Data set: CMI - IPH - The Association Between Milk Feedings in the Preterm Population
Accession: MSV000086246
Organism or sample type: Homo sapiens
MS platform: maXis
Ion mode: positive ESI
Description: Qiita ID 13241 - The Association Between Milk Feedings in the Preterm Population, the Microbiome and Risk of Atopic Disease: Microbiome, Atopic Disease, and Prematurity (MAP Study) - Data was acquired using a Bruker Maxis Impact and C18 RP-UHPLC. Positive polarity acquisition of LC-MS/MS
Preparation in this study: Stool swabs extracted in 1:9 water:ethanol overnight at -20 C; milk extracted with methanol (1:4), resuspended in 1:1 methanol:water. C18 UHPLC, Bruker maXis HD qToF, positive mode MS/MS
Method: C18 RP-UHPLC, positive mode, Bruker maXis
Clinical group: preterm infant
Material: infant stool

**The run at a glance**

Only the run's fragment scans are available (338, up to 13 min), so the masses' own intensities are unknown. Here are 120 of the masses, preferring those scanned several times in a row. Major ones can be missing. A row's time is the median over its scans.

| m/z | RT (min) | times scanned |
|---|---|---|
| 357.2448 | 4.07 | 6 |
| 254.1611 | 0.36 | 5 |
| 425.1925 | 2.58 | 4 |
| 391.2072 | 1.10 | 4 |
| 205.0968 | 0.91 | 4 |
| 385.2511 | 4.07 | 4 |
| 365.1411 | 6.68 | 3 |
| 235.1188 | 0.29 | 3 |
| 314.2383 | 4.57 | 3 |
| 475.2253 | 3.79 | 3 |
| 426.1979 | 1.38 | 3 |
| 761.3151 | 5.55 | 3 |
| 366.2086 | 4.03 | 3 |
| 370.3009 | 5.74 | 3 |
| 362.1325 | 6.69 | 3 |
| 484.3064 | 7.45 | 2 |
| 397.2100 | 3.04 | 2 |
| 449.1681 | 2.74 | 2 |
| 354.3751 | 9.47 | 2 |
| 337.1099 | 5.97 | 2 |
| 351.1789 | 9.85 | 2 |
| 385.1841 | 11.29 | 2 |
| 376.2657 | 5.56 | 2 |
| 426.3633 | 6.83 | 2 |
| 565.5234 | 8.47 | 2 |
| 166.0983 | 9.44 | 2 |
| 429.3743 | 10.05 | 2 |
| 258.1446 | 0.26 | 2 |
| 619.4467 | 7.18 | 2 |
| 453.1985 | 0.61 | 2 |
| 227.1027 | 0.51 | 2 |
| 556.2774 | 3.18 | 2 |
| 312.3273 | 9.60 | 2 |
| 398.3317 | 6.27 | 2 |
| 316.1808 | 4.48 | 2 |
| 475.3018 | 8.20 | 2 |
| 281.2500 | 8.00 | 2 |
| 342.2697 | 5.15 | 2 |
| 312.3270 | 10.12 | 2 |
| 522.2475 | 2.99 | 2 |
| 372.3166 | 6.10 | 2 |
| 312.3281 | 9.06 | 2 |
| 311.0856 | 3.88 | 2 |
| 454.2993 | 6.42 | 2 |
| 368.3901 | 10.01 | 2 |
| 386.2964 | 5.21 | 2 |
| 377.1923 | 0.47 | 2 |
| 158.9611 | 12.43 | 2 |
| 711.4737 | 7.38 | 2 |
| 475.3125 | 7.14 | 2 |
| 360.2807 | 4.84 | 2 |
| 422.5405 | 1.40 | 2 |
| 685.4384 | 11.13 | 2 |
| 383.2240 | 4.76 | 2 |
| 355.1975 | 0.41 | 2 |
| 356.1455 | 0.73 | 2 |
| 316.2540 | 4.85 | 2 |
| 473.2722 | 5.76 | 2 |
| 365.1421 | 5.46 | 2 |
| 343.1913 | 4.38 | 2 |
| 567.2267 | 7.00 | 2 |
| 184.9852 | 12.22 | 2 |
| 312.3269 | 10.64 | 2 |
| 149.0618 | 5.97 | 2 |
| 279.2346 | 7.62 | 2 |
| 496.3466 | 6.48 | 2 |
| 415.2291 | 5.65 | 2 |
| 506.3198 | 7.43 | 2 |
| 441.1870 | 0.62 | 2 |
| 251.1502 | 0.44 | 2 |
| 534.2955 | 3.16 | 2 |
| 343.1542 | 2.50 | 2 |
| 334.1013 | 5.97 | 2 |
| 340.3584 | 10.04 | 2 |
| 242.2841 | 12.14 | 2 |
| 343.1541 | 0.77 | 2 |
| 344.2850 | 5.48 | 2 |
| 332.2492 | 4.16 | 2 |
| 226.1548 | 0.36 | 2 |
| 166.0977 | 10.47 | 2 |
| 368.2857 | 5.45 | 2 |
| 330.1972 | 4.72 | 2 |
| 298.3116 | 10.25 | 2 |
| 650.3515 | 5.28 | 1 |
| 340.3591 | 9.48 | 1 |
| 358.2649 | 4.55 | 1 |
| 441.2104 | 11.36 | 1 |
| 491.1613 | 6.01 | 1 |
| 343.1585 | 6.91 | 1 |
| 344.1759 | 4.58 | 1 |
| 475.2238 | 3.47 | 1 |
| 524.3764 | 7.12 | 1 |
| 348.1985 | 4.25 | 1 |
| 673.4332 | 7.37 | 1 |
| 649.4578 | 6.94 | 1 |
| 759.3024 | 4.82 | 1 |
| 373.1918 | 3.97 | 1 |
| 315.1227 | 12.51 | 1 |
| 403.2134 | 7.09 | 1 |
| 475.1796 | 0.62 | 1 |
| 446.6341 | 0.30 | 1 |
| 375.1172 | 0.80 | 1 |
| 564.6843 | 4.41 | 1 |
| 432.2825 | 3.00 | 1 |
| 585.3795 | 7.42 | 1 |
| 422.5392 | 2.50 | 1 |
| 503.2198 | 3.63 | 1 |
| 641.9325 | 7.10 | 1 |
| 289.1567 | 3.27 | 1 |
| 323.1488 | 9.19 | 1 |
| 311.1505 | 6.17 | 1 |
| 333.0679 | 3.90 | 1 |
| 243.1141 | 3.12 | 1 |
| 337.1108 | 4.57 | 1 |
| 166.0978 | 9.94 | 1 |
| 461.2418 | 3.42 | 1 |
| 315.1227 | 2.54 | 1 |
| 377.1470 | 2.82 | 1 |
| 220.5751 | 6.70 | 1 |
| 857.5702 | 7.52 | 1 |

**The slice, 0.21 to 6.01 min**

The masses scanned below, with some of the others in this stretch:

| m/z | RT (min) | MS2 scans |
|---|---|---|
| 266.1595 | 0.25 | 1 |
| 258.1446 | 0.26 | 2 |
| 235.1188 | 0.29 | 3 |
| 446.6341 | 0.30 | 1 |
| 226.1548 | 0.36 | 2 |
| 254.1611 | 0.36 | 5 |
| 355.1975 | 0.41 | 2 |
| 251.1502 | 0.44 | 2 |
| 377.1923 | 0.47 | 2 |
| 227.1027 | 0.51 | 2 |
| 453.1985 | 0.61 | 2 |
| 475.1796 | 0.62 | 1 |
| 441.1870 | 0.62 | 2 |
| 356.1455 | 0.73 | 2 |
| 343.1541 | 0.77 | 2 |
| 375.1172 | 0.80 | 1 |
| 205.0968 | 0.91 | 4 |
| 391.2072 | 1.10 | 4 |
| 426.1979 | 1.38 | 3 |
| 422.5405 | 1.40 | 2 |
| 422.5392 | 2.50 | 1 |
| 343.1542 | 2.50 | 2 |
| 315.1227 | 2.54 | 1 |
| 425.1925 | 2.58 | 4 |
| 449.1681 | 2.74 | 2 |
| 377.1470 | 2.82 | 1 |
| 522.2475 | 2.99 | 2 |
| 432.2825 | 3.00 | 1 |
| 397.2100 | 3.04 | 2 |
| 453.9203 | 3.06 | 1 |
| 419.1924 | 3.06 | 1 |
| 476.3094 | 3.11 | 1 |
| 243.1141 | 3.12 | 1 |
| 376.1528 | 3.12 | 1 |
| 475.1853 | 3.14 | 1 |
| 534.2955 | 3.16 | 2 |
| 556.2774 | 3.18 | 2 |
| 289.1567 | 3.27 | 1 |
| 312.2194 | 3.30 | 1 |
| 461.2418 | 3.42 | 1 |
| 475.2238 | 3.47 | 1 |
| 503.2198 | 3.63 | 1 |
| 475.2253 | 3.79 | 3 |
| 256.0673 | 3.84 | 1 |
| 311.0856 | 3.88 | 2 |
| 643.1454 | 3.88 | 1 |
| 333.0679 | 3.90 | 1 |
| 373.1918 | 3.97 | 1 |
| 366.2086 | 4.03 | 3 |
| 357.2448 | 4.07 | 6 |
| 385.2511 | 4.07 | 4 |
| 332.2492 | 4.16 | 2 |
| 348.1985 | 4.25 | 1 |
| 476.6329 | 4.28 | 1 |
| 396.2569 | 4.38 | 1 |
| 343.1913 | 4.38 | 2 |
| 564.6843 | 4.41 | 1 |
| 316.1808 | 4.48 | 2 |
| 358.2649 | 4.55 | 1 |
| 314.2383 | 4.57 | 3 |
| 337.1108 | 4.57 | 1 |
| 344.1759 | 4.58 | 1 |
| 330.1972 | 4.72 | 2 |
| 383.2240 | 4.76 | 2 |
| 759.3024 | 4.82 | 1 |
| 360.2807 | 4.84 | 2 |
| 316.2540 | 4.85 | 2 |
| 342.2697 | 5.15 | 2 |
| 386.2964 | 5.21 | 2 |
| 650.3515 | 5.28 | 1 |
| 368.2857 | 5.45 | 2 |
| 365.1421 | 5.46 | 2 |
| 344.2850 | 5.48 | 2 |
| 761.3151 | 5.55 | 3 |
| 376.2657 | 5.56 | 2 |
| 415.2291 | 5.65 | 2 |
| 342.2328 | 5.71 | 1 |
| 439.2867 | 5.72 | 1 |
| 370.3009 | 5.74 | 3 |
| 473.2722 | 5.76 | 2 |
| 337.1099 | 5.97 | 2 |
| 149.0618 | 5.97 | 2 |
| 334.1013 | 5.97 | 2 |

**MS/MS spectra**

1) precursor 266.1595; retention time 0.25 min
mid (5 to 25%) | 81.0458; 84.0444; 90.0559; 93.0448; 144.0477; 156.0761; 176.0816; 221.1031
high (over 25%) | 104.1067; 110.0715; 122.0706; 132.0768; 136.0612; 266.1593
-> Best ion formula, uncertain: C11H24NO6+. This spectrum alone may not be enough to confirm it.

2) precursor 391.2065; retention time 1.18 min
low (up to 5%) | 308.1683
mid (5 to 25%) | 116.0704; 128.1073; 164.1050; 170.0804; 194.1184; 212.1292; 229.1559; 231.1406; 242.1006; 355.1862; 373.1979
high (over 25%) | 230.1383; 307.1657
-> Likely formula C17H30N2O8 ([M+H]+, ion C17H31N2O8+). Likely class: Carboxylic acids and derivatives.
Ranked candidates for C17H30N2O8 [M+H]+:
- 0.17 CC(C)CC(NCC(=O)C(O)C(O)C(O)CO)C(=O)N1CCCC1C(=O)O (in silico)
- 0.03 CCC(C)C(NCC(=O)C(O)C(O)C(O)CO)C(=O)N1CCCC1C(=O)O (in silico)
- 0.80 none of these
Peak formulas, by exact mass:
- m/z 373.1979 C17H29N2O7+
- m/z 355.1862 C17H27N2O6+
- m/z 307.1657 C16H23N2O4+
- m/z 230.1383 C11H20NO4+
- m/z 229.1559 C11H21N2O3+
- m/z 212.1292 C11H18NO3+
- m/z 194.1184 C11H16NO2+
- m/z 170.0804 C8H12NO3+
- m/z 128.1073 C7H14NO+
- m/z 116.0704 C5H10NO2+

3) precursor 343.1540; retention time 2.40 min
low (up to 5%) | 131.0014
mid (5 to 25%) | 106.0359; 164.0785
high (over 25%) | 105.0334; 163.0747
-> [M+H]+ of C20H22O5: Di(propylene glycol) dibenzoate, CC(COCC(C)OC(=O)c1ccccc1)OC(=O)c1ccccc1, or an isomer much like it. Likely class: Benzene and substituted derivatives.
Ranked candidates for C20H22O5 [M+H]+:
- 0.30 Di(propylene glycol) dibenzoate, CC(COCC(C)OC(=O)c1ccccc1)OC(=O)c1ccccc1
- 0.15 2-(2-benzoyloxypropoxy)propyl benzoate, CC(COC(=O)c1ccccc1)OCC(C)OC(=O)c1ccccc1
- 0.11 3-(3-benzoyloxypropoxy)propyl benzoate, O=C(OCCCOCCCOC(=O)c1ccccc1)c1ccccc1
- 0.06 2-(1-benzoyloxypropan-2-yloxy)propyl benzoate, CC(COC(=O)c1ccccc1)OC(C)COC(=O)c1ccccc1
- 0.38 none of these
Peak formulas, by exact mass:
- m/z 163.0747 C10H11O2+
- m/z 105.0334 C7H5O+

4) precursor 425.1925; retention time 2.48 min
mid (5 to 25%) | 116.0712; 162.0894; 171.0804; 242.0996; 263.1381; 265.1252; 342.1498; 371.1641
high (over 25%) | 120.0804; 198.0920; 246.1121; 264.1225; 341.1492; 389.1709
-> Likely formula C20H28N2O8 ([M+H]+, ion C20H29N2O8+). Likely class: Carboxylic acids and derivatives.
Ranked candidates for C20H28N2O8 [M+H]+:
- 0.19 O=C(CNC(Cc1ccccc1)C(=O)N1CCCC1C(=O)O)C(O)C(O)C(O)CO (in silico)
- 0.04 O=C(O)C1CCCN1C(=O)C(Cc1ccccc1)NCC1(O)OC(CO)C(O)C1O (in silico)
- 0.77 none of these
Peak formulas, by exact mass:
- m/z 389.1709 C20H25N2O6+
- m/z 341.1492 C19H21N2O4+
- m/z 264.1225 C14H18NO4+
- m/z 263.1381 C14H19N2O3+
- m/z 246.1121 C14H16NO3+
- m/z 198.0920 C13H12NO+
- m/z 171.0804 C12H11O+
- m/z 120.0804 C8H10N+
- m/z 116.0712 C5H10NO2+

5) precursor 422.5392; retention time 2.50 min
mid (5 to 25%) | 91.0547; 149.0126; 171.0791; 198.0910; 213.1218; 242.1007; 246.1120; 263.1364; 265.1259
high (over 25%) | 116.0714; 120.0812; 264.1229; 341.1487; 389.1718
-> Low-mass fragments fit 120.0812 C8H10N+, 116.0714 C5H10NO2+, 91.0547 C7H7+. Commonly read as 120.0812 (phenylalanine immonium), though other structures fit. Formula: undetermined. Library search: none.

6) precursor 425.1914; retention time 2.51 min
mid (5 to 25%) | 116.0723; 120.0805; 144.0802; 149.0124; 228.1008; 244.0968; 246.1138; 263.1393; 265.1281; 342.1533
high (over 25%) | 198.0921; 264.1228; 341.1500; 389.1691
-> Likely formula C20H28N2O8 ([M+H]+, ion C20H29N2O8+). Likely class: Carboxylic acids and derivatives.
Ranked candidates for C20H28N2O8 [M+H]+:
- 0.19 O=C(CNC(Cc1ccccc1)C(=O)N1CCCC1C(=O)O)C(O)C(O)C(O)CO (in silico)
- 0.04 O=C(O)C1CCCN1C(=O)C(Cc1ccccc1)NCC1(O)OC(CO)C(O)C1O (in silico)
- 0.77 none of these
Peak formulas, by exact mass:
- m/z 389.1691 C20H25N2O6+
- m/z 341.1500 C19H21N2O4+
- m/z 264.1228 C14H18NO4+
- m/z 263.1393 C14H19N2O3+
- m/z 246.1138 C14H16NO3+
- m/z 244.0968 C14H14NO3+
- m/z 228.1008 C14H14NO2+
- m/z 198.0921 C13H12NO+
- m/z 144.0802 C10H10N+
- m/z 120.0805 C8H10N+

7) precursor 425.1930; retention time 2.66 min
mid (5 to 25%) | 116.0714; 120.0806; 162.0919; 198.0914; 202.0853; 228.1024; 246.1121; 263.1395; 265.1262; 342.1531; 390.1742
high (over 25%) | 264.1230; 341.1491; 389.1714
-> Likely formula C20H28N2O8 ([M+H]+, ion C20H29N2O8+). Likely class: Carboxylic acids and derivatives.
Ranked candidates for C20H28N2O8 [M+H]+:
- 0.19 O=C(CNC(Cc1ccccc1)C(=O)N1CCCC1C(=O)O)C(O)C(O)C(O)CO (in silico)
- 0.04 O=C(O)C1CCCN1C(=O)C(Cc1ccccc1)NCC1(O)OC(CO)C(O)C1O (in silico)
- 0.77 none of these
Peak formulas, by exact mass:
- m/z 389.1714 C20H25N2O6+
- m/z 341.1491 C19H21N2O4+
- m/z 264.1230 C14H18NO4+
- m/z 263.1395 C14H19N2O3+
- m/z 246.1121 C14H16NO3+
- m/z 228.1024 C14H14NO2+
- m/z 202.0853 C12H12NO2+
- m/z 198.0914 C13H12NO+
- m/z 162.0919 C10H12NO+
- m/z 120.0806 C8H10N+
- m/z 116.0714 C5H10NO2+

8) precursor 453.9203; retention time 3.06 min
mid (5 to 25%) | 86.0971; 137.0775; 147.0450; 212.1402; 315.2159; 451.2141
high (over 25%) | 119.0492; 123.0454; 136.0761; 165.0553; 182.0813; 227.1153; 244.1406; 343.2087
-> Low-mass fragments fit 123.0454 C7H7O2+, 86.0971 C5H12N+. Commonly read as 86.0971 (leucine or isoleucine immonium), though other structures fit. Formula: undetermined. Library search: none.

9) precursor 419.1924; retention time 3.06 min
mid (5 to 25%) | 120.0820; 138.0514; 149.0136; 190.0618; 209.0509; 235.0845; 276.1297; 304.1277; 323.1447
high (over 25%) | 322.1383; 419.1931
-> Best ion formula, uncertain: C18H28N4NaO6+.
Peak formulas, by exact mass:
- m/z 419.1931 precursor
- m/z 323.1447 C13H22N3NaO5+•
- m/z 120.0820 C8H10N+

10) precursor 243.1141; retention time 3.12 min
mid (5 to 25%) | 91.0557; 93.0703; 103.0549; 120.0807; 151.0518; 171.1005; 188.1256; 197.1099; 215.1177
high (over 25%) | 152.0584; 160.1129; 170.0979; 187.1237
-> [M+H]+ of C14H14N2O2; best candidate, uncertain: cyclo(6,7-en-Pro-Phe), O=C1NC(Cc2ccccc2)C(=O)N2CCC=C12.
Ranked candidates for C14H14N2O2 [M+H]+:
- 0.63 cyclo(6,7-en-Pro-Phe), O=C1NC(Cc2ccccc2)C(=O)N2CCC=C12
- 0.04 CC=CNc1c(NCc2ccccc2)c(=O)c1=O
- 0.33 none of these
Peak formulas, by exact mass:
- m/z 215.1177 C13H15N2O+
- m/z 187.1237 C12H15N2+
- m/z 170.0979 C12H12N+
- m/z 160.1129 C11H14N+
- m/z 152.0584 C7H8N2O2+•
- m/z 120.0807 C8H10N+
- m/z 103.0549 C8H7+
- m/z 93.0703 C7H9+

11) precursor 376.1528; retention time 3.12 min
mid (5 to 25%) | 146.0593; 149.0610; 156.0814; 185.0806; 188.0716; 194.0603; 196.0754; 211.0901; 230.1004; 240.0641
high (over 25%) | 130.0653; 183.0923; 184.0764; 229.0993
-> Low-mass fragments fit 156.0814 C11H10N+, 130.0653 C9H8N+. Commonly read as 130.0653 (indole methylene), though other structures fit. Candidate ion formulas, none certain: C15H26N3O6S+ 0.09. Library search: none.

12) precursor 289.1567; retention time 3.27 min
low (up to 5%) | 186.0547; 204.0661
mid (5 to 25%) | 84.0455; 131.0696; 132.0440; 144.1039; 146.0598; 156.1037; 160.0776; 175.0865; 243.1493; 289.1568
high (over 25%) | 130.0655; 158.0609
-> Likely formula C16H20N2O3 ([M+H]+, ion C16H21N2O3+). Likely class: Carboxylic acids and derivatives.
Peak formulas, by exact mass:
- m/z 289.1568 precursor
- m/z 243.1493 C15H19N2O+
- m/z 204.0661 C11H10NO3+
- m/z 186.0547 C11H8NO2+
- m/z 175.0865 C10H11N2O+
- m/z 158.0609 C10H8NO+
- m/z 146.0598 C9H8NO+
- m/z 132.0440 C8H6NO+
- m/z 130.0655 C9H8N+
- m/z 84.0455 C4H6NO+

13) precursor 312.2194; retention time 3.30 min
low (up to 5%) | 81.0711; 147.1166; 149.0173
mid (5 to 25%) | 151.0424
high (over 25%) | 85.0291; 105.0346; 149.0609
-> Best ion formula, uncertain: C17H30NO4+. A better scan would help confirm this.
Peak formulas, by exact mass:
- m/z 149.0609 C9H9O2+
- m/z 147.1166 C11H15+
- m/z 105.0346 C7H5O+
- m/z 85.0291 C4H5O2+
- m/z 81.0711 C6H9+

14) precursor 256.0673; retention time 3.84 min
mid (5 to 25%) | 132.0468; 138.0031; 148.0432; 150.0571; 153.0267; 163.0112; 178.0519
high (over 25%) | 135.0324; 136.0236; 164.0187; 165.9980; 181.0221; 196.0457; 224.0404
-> Precursor loses CH4O to 224.0404, C2H4O2 to 196.0457. Formula: undetermined. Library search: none.

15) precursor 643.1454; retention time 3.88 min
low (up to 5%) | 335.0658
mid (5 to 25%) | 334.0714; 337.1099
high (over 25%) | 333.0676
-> Candidate ion formulas, none certain: C22H31N2O20+ 0.10. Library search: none.

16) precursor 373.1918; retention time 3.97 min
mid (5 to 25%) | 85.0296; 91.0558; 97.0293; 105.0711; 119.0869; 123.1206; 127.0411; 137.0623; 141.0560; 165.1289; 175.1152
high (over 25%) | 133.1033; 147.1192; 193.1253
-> Low-mass fragments fit 119.0869 C9H11+, 105.0711 C8H9+, 97.0293 C5H5O2+, 85.0296 C4H5O2+. Formula: undetermined. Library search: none.

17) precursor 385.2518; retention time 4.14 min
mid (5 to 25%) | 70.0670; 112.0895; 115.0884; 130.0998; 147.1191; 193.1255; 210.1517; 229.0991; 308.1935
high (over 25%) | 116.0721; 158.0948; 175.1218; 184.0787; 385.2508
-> Candidate ion formulas, none certain: C20H37N2O3S+ 0.43. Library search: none.

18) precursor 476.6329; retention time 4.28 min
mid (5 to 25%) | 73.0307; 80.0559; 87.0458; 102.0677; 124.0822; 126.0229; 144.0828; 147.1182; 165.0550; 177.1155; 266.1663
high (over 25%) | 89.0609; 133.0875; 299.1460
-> Low-mass fragments fit 147.1182 C11H15+, 89.0609 C4H9O2+. Commonly read as 89.0609 (polyethylene glycol unit), though other structures fit. Formula: undetermined. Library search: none.

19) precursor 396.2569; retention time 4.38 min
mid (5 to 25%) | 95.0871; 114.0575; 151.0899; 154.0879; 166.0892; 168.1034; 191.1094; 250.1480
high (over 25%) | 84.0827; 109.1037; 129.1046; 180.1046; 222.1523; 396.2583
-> Low-mass fragments fit 168.1034 C9H14NO2+. Formula: undetermined. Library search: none.

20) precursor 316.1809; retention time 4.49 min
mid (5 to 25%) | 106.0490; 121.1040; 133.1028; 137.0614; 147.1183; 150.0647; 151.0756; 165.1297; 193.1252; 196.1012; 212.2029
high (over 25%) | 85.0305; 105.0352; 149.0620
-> Low-mass fragments fit 106.0490 C3H8NO3+. Formula: undetermined. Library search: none.

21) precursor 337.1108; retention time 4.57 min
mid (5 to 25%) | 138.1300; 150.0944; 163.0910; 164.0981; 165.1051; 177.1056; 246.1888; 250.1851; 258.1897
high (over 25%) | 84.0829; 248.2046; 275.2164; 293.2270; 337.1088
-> Formula: undetermined. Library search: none.

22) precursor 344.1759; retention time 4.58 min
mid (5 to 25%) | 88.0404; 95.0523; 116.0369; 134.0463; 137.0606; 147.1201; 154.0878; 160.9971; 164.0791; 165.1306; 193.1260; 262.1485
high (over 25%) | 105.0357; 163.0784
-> Low-mass fragments fit 88.0404 C3H6NO2+. Formula: undetermined. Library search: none.

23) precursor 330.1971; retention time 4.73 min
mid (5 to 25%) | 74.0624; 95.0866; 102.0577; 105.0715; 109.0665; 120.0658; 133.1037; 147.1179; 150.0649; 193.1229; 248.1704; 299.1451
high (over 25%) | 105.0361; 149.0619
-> Low-mass fragments fit 147.1179 C11H15+, 120.0658 C4H10NO3+, 95.0866 C7H11+. Formula: undetermined. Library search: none.

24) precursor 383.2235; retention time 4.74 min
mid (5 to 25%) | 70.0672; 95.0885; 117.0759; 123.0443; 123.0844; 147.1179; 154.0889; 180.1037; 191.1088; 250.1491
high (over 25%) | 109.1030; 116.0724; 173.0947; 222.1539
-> Low-mass fragments fit 147.1179 C11H15+. Formula: undetermined. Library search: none.

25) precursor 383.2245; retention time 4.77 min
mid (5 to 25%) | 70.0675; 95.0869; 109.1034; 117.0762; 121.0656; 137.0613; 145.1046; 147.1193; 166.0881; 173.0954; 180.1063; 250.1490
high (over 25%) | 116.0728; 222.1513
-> Low-mass fragments fit 121.0656 C8H9O+. Formula: undetermined. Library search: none.

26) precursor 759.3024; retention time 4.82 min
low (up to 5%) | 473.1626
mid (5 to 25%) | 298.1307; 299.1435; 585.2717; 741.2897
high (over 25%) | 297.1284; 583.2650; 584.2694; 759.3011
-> Candidate ion formulas, none certain: C43H43N4O9+ 0.16. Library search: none.

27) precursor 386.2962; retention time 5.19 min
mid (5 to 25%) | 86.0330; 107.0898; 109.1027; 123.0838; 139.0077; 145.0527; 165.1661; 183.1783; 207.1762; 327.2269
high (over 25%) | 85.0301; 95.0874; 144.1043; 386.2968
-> Formula: undetermined. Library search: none.

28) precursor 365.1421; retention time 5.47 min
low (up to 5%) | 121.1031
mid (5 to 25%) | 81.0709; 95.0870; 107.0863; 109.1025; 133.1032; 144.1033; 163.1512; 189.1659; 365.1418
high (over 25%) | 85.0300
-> Low-mass fragments fit 144.1033 C7H14NO2+, 107.0863 C8H11+, 81.0709 C6H9+. Formula: undetermined. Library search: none.

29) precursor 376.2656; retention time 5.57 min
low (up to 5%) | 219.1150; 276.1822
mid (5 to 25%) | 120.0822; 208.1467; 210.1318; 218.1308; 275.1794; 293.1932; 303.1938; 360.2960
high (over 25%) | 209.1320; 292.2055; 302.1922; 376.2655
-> Candidate ion formulas, none certain: C26H34NO+ 0.16. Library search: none.

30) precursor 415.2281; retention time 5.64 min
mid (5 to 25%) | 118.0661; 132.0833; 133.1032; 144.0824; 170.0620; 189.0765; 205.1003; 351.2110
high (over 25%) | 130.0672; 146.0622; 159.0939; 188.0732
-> Precursor loses CH2O2 + H2O to 351.2110. Low-mass fragments fit 118.0661 C8H8N+. Formula: undetermined. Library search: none.

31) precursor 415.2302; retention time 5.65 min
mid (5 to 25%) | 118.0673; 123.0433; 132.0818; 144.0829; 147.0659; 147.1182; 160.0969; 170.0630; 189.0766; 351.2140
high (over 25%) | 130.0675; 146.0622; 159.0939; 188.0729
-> Low-mass fragments fit 147.1182 C11H15+, 132.0818 C9H10N+. Formula: undetermined. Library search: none.

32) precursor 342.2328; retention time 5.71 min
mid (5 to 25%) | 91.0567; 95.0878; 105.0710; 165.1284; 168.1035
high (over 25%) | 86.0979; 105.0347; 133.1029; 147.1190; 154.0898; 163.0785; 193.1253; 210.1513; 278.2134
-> Low-mass fragments fit 165.1284 C11H17O+, 105.0710 C8H9+. Formula: undetermined. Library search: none.

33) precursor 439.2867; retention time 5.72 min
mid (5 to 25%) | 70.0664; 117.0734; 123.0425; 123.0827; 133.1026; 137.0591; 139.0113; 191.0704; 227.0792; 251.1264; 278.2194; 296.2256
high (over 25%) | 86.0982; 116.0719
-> Low-mass fragments fit 133.1026 C10H13+, 116.0719 C5H10NO2+. Formula: undetermined. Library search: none.

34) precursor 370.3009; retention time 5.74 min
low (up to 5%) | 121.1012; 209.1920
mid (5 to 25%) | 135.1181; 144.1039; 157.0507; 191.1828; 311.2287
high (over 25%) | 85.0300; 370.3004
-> Precursor loses C3H9N to 311.2287. Low-mass fragments fit 135.1181 C10H15+. Formula: undetermined. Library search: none.

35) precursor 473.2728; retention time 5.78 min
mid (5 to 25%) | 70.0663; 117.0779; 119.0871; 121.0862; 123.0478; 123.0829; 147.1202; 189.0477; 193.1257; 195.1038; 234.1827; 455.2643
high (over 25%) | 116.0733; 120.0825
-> Low-mass fragments fit 70.0663 C4H8N+. Formula: undetermined. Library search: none.

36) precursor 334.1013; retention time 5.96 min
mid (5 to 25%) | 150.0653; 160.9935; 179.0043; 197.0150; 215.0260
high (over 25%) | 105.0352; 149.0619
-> Candidate ion formulas, none certain: C16H17FN3O2S+ 0.46. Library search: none.

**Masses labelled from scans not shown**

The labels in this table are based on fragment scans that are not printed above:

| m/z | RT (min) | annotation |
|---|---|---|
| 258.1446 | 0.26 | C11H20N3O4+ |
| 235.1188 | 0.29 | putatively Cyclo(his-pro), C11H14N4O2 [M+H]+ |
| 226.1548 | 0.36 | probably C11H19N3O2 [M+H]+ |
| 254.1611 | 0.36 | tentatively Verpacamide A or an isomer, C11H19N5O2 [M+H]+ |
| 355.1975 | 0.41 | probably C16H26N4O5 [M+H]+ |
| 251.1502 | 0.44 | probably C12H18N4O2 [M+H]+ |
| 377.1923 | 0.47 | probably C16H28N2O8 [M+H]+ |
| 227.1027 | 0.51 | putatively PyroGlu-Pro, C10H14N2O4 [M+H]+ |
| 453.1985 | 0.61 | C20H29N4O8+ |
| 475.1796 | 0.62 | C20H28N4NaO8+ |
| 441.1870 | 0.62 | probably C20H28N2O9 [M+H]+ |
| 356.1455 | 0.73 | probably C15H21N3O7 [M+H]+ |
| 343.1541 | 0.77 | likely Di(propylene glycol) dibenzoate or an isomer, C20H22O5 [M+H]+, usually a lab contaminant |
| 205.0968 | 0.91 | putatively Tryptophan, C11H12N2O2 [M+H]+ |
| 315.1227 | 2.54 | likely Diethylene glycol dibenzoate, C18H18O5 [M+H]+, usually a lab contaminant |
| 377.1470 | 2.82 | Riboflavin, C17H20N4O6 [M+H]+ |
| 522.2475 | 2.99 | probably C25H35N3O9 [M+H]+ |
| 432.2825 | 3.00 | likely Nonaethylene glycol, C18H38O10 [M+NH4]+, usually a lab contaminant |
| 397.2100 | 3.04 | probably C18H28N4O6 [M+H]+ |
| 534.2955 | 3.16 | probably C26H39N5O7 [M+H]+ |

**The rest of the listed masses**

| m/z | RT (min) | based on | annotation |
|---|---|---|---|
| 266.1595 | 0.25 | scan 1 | tentatively C11H24NO6+ |
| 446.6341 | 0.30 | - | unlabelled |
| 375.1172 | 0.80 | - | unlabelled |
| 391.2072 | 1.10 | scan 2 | probably C17H30N2O8 [M+H]+ |
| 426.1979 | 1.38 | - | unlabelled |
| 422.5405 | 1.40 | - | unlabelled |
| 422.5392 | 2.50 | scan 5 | unlabelled |
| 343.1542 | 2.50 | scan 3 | Di(propylene glycol) dibenzoate or an isomer, C20H22O5 [M+H]+, usually a lab contaminant |
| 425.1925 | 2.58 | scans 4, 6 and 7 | probably C20H28N2O8 [M+H]+ |
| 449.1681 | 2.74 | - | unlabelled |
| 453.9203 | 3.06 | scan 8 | unlabelled |
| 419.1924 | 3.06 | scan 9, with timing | probably [M+Na]+ of the molecule that gives 397.2100 (C18H28N4O6) |
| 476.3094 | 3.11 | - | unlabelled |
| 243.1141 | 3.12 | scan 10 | tentatively cyclo(6,7-en-Pro-Phe), C14H14N2O2 [M+H]+ |
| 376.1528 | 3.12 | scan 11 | unlabelled |
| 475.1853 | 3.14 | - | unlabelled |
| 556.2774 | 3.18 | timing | probably [M+Na]+ of the molecule that gives 534.2955 (C26H39N5O7) |
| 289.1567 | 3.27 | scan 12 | probably C16H20N2O3 [M+H]+ |
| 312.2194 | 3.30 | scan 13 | tentatively C17H30NO4+ |
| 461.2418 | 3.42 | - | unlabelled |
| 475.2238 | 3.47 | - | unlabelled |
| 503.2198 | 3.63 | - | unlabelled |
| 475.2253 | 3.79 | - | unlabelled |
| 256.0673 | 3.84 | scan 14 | unlabelled |
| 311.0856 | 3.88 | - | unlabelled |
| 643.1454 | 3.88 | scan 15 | unlabelled |
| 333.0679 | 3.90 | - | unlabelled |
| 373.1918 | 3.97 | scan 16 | unlabelled |
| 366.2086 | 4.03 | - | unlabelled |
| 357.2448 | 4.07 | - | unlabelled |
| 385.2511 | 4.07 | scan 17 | unlabelled |
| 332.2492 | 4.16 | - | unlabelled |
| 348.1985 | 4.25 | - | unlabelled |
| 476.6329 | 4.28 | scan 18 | unlabelled |
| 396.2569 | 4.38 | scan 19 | unlabelled |
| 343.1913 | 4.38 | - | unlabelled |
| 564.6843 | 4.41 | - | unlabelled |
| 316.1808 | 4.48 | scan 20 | unlabelled |
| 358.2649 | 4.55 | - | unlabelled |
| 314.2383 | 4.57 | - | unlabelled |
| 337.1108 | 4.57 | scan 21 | unlabelled |
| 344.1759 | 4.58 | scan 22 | unlabelled |
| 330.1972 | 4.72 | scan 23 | unlabelled |
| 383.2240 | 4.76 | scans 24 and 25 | unlabelled |
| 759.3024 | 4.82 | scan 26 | unlabelled |
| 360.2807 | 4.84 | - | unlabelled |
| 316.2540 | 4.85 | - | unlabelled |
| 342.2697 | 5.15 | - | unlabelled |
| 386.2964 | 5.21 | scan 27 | unlabelled |
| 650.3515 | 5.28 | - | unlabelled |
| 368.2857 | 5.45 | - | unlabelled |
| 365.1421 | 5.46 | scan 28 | unlabelled |
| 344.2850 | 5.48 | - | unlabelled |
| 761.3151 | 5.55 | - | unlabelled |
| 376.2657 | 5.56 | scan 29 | unlabelled |
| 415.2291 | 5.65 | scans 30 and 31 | unlabelled |
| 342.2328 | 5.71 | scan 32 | unlabelled |
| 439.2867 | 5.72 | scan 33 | unlabelled |
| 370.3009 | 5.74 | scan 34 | unlabelled |
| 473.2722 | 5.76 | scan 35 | unlabelled |
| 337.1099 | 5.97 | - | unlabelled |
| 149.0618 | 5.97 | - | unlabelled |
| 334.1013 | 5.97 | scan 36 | unlabelled |

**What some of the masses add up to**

- At 3.04 min, 2 masses probably come from one molecule, C18H28N4O6: 397.2100 [M+H]+ and 419.1924 [M+Na]+.
- At 3.16 min, 2 masses probably come from one molecule, C26H39N5O7: 534.2955 [M+H]+ and 556.2774 [M+Na]+.